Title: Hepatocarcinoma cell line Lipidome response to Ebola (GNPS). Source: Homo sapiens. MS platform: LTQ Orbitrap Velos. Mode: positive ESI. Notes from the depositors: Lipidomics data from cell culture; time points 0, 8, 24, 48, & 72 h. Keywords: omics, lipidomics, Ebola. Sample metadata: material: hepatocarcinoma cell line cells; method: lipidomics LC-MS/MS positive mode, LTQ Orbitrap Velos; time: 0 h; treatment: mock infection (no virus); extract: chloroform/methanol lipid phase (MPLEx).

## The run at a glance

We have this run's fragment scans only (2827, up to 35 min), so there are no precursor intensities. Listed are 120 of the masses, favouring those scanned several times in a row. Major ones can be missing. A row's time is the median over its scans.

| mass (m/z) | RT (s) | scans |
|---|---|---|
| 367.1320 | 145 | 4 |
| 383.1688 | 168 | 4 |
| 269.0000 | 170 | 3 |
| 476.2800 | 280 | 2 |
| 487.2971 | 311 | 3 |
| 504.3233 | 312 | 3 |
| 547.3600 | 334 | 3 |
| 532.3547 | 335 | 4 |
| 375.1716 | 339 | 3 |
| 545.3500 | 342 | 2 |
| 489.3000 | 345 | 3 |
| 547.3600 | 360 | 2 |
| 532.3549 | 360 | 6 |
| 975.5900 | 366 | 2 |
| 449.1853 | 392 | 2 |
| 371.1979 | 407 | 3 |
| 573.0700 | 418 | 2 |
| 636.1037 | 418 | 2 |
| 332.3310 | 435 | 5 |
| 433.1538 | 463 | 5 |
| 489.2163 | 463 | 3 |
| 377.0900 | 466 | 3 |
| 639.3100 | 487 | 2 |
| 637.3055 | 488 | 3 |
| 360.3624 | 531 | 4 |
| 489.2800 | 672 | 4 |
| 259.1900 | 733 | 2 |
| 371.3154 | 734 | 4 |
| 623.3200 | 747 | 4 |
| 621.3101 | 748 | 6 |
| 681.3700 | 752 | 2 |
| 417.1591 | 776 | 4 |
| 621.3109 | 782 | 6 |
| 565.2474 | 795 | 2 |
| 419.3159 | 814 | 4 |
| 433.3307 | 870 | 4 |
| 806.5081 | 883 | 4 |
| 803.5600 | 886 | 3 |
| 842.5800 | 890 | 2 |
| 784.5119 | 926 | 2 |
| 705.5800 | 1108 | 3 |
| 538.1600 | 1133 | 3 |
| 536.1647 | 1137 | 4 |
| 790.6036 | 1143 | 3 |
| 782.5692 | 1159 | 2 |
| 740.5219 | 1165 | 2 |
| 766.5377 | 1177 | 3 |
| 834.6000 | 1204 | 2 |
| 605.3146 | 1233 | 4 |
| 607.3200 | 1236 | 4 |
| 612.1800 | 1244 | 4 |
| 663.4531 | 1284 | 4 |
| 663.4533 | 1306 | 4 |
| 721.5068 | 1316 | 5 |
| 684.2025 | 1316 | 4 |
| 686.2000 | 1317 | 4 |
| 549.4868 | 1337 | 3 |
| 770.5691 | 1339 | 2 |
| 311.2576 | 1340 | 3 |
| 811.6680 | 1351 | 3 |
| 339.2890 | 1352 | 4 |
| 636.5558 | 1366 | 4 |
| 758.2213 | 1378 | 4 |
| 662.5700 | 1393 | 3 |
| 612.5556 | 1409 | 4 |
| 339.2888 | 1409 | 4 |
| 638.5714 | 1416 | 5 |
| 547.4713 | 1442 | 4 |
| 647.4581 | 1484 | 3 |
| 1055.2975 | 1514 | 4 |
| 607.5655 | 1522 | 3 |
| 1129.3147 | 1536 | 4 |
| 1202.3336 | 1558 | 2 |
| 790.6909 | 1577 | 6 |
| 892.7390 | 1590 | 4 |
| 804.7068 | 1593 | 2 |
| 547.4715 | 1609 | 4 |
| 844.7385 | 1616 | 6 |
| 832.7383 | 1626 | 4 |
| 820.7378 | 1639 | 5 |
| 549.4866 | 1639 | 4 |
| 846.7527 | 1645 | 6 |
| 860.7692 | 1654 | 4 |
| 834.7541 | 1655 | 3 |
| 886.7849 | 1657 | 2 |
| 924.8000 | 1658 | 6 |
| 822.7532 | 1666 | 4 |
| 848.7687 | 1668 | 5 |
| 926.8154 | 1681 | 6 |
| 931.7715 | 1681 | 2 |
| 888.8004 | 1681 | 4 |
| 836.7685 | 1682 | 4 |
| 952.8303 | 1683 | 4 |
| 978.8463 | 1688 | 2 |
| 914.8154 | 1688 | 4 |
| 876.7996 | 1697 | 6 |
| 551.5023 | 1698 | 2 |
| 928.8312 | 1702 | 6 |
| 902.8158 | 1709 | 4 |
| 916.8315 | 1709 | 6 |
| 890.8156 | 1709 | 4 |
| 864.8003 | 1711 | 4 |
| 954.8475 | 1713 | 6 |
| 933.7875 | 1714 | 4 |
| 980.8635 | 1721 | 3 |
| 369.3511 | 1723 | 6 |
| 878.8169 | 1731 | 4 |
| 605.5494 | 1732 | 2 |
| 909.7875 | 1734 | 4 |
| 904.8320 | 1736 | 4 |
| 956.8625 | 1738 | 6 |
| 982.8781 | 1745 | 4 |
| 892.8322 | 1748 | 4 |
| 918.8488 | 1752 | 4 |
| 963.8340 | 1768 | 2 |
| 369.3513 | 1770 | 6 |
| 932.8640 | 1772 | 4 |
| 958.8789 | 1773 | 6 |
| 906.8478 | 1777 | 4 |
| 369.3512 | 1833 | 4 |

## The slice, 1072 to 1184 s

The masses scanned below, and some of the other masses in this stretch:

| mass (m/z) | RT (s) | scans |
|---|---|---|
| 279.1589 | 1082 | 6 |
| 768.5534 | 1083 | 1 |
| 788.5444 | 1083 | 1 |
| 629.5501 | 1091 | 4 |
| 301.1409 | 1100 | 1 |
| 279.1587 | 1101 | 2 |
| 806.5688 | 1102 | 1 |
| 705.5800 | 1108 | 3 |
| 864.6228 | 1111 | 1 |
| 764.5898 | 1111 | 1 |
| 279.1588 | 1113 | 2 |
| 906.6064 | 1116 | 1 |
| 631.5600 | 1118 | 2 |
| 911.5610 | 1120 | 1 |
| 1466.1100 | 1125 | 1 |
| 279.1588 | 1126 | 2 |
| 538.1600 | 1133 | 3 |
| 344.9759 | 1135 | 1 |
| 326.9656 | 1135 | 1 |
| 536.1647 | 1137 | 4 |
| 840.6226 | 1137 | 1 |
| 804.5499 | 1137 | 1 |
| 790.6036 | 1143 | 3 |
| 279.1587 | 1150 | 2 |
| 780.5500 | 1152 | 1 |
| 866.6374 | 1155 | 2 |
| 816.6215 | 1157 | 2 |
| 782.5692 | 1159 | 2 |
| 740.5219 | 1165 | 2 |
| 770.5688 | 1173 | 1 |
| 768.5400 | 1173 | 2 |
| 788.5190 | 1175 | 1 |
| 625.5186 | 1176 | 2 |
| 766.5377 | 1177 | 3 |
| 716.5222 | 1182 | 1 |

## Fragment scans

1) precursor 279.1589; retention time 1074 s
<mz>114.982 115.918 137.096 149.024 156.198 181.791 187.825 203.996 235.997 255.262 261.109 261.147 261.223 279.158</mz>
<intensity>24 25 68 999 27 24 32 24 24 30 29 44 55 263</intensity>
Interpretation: Tentatively Dibutyl phthalate, CCCCOC(=O)c1ccccc1C(=O)OCCCC or a related isomer (C16H22O4, [M+H]+). Confidence 0.52. Likely class: Benzene and substituted derivatives. A better scan would help confirm this.
Peak formulas, by exact mass: 279.158 = C16H23O4+ precursor; 149.024 = C8H5O3+; 137.096 = C9H13O+

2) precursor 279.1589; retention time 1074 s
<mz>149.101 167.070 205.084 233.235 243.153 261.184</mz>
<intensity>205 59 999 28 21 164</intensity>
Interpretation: Ion C16H23O4+, likely [M+H]+ of C16H22O4; structure open.

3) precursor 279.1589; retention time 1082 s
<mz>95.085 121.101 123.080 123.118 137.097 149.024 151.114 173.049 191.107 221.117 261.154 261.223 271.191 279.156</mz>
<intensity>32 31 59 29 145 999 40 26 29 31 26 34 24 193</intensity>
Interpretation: Ion C16H23O4+, likely [M+H]+ of C16H22O4; structure open. Confidence 0.95. Likely class: Benzene and substituted derivatives.
Peak formulas, by exact mass: 279.156 = C16H23O4+ precursor; 149.024 = C8H5O3+; 137.097 = C9H13O+; 123.080 = C8H11O+

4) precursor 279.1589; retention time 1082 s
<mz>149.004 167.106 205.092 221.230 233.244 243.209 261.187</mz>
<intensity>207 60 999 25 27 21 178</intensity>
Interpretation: Best ion formula, uncertain: C16H23O4+. Some main peaks are unassigned, so the spectrum may be mixed.

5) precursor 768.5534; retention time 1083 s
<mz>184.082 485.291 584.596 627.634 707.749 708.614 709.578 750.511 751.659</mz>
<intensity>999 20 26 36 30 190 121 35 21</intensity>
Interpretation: Best ion formula, uncertain: C43H79NO8P+.

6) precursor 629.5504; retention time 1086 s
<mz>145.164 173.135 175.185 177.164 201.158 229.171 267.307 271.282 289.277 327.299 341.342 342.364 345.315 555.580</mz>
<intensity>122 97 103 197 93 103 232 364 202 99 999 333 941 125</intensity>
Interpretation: Best ion formula, uncertain: C41H73O4+. Confidence 0.76.
Peak formulas, by exact mass: 345.315 = C24H41O+; 341.342 = C22H45O2+; 177.164 = C13H21+

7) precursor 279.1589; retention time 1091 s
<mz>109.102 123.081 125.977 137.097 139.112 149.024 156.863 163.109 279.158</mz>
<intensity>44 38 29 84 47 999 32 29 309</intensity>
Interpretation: Tentatively Dibutyl phthalate, CCCCOC(=O)c1ccccc1C(=O)OCCCC or a related isomer (C16H22O4, [M+H]+). Confidence 0.51. Likely class: Benzene and substituted derivatives.
Peak formulas, by exact mass: 279.158 = C16H23O4+ precursor; 149.024 = C8H5O3+; 139.112 = C9H15O+; 137.097 = C9H13O+; 109.102 = C8H13+

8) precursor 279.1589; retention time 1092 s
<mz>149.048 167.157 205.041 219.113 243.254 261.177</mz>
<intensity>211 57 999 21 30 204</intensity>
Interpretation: Composition C16H23O4+; not identified further. A better scan would help confirm this. Some main peaks are unassigned, so the spectrum may be mixed.

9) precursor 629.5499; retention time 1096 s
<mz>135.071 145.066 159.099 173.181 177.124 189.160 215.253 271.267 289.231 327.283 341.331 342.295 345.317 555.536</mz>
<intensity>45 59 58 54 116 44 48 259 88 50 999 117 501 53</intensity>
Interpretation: Best ion formula, uncertain: C41H73O4+.

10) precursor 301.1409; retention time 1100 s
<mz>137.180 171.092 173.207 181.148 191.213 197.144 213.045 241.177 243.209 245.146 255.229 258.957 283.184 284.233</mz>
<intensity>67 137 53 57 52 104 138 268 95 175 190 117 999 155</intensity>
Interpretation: Composition C16H22NaO4+; not identified further. Another ion of the same compound would help confirm this. Some main peaks are unassigned, so the spectrum may be mixed.

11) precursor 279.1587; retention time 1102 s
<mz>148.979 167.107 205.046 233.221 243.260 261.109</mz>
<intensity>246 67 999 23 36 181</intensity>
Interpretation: Composition C16H23O4+; not identified further. A better scan would help confirm this. Some main peaks are unassigned, so the spectrum may be mixed.

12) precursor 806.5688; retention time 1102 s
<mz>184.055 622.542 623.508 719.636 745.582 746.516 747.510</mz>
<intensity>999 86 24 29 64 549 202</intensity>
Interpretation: Best ion formula, uncertain: C46H81NO8P+. Some main peaks are unassigned, so the spectrum may be mixed.

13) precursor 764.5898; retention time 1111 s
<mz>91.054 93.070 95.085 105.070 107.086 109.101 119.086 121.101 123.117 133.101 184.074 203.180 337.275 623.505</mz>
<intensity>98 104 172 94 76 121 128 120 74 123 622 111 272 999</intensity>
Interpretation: By mass alone: 133.101 C10H13+, 123.117 C9H15+, 121.101 C9H13+, 119.086 C9H11+, 109.101 C8H13+, 107.086 C8H11+, 105.070 C8H9+, 95.085 C7H11+, 93.070 C7H9+, 91.054 C7H7+.

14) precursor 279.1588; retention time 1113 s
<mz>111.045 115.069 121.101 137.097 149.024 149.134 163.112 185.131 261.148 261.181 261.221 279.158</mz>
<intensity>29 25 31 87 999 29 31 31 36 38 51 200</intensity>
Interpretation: Ion C16H23O4+, likely [M+H]+ of C16H22O4; structure open. Confidence 0.96. Likely class: Benzene and substituted derivatives.
Peak formulas, by exact mass: 279.158 = C16H23O4+ precursor; 149.024 = C8H5O3+; 137.097 = C9H13O+

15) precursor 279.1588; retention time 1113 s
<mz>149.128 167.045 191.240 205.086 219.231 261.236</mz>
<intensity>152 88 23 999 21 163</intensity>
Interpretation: Ion C16H23O4+, likely [M+H]+ of C16H22O4; structure open. Confidence 0.90. Likely class: Benzene and substituted derivatives. A better scan would help confirm this.
Peak formulas, by exact mass: 205.086 = C12H13O3+ loss of C4H10O
Chance of each structure for C16H22O4 [M+H]+: Dibutyl phthalate, CCCCOC(=O)c1ccccc1C(=O)OCCCC, p=0.27; Diisobutyl phthalate, CC(C)COC(=O)c1ccccc1C(=O)OCC(C)C, p=0.06; Octyl hydrogen phthalate, CCCCCCCCOC(=O)c1ccccc1C(=O)O, p=0.05; something else, p=0.62

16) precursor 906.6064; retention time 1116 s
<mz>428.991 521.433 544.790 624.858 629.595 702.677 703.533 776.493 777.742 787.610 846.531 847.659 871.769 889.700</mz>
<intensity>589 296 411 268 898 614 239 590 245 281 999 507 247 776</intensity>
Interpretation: Best ion formula, uncertain: C47H89NO13P+. A better scan would help confirm this.

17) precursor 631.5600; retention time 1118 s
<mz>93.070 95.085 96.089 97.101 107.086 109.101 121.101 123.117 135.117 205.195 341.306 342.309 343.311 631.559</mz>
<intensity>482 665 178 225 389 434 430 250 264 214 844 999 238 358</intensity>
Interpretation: By mass alone: 135.117 C10H15+, 123.117 C9H15+, 121.101 C9H13+, 109.101 C8H13+, 107.086 C8H11+, 97.101 C7H13+, 95.085 C7H11+, 93.070 C7H9+.

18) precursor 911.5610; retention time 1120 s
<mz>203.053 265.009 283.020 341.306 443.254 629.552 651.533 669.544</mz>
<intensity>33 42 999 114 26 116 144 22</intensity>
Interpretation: [M+Na]+ of PI 38:3, C47H85O13P. Confidence 0.96.
Peak formulas, by exact mass: 629.552 = C41H73O4+; 341.306 = C21H41O3+; 283.020 = C6H13NaO9P+; 265.009 = C6H11NaO8P+

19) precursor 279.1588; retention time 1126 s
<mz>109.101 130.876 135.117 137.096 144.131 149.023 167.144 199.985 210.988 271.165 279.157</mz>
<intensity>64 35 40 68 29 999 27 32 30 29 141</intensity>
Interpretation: Tentatively Dibutyl phthalate, CCCCOC(=O)c1ccccc1C(=O)OCCCC or a related isomer (C16H22O4, [M+H]+). Confidence 0.50. Likely class: Benzene and substituted derivatives.
Peak formulas, by exact mass: 279.157 = C16H23O4+ precursor; 149.023 = C8H5O3+; 137.096 = C9H13O+; 135.117 = C10H15+; 109.101 = C8H13+

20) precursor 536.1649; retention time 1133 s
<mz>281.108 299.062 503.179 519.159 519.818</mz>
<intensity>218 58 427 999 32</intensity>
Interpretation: Reads as siloxane background ion. A better scan would help confirm this. Confidence 0.93.

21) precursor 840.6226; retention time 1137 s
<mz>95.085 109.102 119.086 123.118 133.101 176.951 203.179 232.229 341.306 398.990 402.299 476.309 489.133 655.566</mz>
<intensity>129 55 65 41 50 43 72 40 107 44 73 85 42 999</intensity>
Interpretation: By mass alone: 119.086 C9H11+, 95.085 C7H11+.

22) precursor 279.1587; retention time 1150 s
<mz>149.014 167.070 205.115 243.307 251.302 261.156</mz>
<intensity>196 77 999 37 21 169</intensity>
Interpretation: Composition C16H23O4+; not identified further. A better scan would help confirm this. Some main peaks are unassigned, so the spectrum may be mixed.

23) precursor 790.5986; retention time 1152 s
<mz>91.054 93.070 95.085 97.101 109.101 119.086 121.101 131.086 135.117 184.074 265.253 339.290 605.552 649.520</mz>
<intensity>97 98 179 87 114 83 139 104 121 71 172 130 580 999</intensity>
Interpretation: By mass alone: 135.117 C10H15+, 131.086 C10H11+, 121.101 C9H13+, 119.086 C9H11+, 109.101 C8H13+, 97.101 C7H13+, 95.085 C7H11+, 93.070 C7H9+, 91.054 C7H7+.

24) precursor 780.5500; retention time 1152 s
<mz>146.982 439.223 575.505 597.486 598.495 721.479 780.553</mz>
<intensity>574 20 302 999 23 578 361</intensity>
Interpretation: Ion C42H80NNaO8P+, likely [M+Na]+ of C42H80NO8P; structure open. Confidence 0.83. Likely class: Glycerophospholipids.
Peak formulas, by exact mass: 780.553 = C42H80NNaO8P+ precursor; 721.479 = C39H71NaO8P+ loss of C3H9N; 575.505 = C37H67O4+; 146.982 = C2H5NaO4P+

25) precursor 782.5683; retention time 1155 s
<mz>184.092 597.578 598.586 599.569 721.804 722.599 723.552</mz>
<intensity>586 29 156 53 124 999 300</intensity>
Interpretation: Best ion formula, uncertain: C44H81NO8P+. A better scan would help confirm this.

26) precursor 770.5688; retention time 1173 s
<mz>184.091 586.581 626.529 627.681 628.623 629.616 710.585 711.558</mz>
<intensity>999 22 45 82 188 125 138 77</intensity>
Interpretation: Best ion formula, uncertain: C43H81NO8P+. Some main peaks are unassigned, so the spectrum may be mixed.

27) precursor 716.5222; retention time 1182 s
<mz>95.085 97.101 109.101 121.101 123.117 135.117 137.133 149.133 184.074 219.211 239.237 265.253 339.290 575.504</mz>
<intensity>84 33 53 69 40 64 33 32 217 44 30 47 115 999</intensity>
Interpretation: Composition C39H75NO8P+; not identified further. Confidence 1.00. Likely class: Glycerophospholipids.
Peak formulas, by exact mass: 575.504 = C37H67O4+; 339.290 = C21H39O3+; 265.253 = C18H33O+; 219.211 = C16H27+; 184.074 = C5H15NO4P+; 135.117 = C10H15+; 123.117 = C9H15+; 121.101 = C9H13+; 109.101 = C8H13+; 95.085 = C7H11+

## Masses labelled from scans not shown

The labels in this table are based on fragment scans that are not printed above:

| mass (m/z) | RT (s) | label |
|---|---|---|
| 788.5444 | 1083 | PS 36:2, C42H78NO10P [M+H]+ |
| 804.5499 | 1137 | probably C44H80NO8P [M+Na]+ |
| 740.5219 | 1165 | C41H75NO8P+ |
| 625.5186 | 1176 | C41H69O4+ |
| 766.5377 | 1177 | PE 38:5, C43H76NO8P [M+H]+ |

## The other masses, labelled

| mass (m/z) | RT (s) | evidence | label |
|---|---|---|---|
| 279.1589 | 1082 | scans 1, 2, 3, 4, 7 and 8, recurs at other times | tentatively Dibutyl phthalate or an isomer, C16H22O4 [M+H]+, usually a lab contaminant (perhaps background, or a peak's tail) |
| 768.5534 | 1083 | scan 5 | tentatively C43H79NO8P+ |
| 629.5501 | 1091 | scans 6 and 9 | tentatively C41H73O4+ |
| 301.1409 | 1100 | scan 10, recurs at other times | probably C16H22NaO4+ (the spectrum may be mixed) (perhaps background, or a peak's tail) |
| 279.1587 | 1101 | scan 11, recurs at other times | probably C16H23O4+ (the spectrum may be mixed) (perhaps background, or a peak's tail) |
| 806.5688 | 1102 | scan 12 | tentatively C46H81NO8P+ (the spectrum may be mixed) |
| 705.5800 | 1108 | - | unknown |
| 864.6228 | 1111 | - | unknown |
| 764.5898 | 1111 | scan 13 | unknown |
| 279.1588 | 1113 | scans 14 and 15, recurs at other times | probably C16H22O4 [M+H]+ (perhaps background, or a peak's tail) |
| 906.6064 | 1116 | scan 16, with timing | probably [M+NH4]+ of the molecule that gives 911.5610 (PI 38:3) |
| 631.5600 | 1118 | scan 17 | unknown |
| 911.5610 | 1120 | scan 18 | PI 38:3, C47H85O13P [M+Na]+ |
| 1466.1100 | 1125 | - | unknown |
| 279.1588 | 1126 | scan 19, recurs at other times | tentatively Dibutyl phthalate or an isomer, C16H22O4 [M+H]+, usually a lab contaminant (perhaps background, or a peak's tail) |
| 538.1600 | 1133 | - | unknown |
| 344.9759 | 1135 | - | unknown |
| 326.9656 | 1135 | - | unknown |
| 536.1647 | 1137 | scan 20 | probably a siloxane background ion |
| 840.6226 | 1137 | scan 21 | unknown |
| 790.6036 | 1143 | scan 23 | unknown |
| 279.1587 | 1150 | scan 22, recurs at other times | probably C16H23O4+ (the spectrum may be mixed) (perhaps background, or a peak's tail) |
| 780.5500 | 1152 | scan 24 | probably C42H80NO8P [M+Na]+ |
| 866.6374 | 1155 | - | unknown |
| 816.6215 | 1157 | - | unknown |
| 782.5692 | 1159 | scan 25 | tentatively C44H81NO8P+ |
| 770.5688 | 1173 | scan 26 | tentatively C43H81NO8P+ (the spectrum may be mixed) |
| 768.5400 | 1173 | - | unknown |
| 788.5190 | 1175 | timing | probably [M+Na]+ of the molecule that gives 766.5377 (PE 38:5) |
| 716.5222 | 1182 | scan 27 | C39H75NO8P+ |

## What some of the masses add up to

- At 1120 s, 2 masses probably come from one molecule, PI 38:3 (C47H85O13P): 911.5610 [M+Na]+ and 906.6064 [M+NH4]+.
- At 1177 s, 2 masses probably come from one molecule, PE 38:5 (C43H76NO8P): 766.5377 [M+H]+ and 788.5190 [M+Na]+.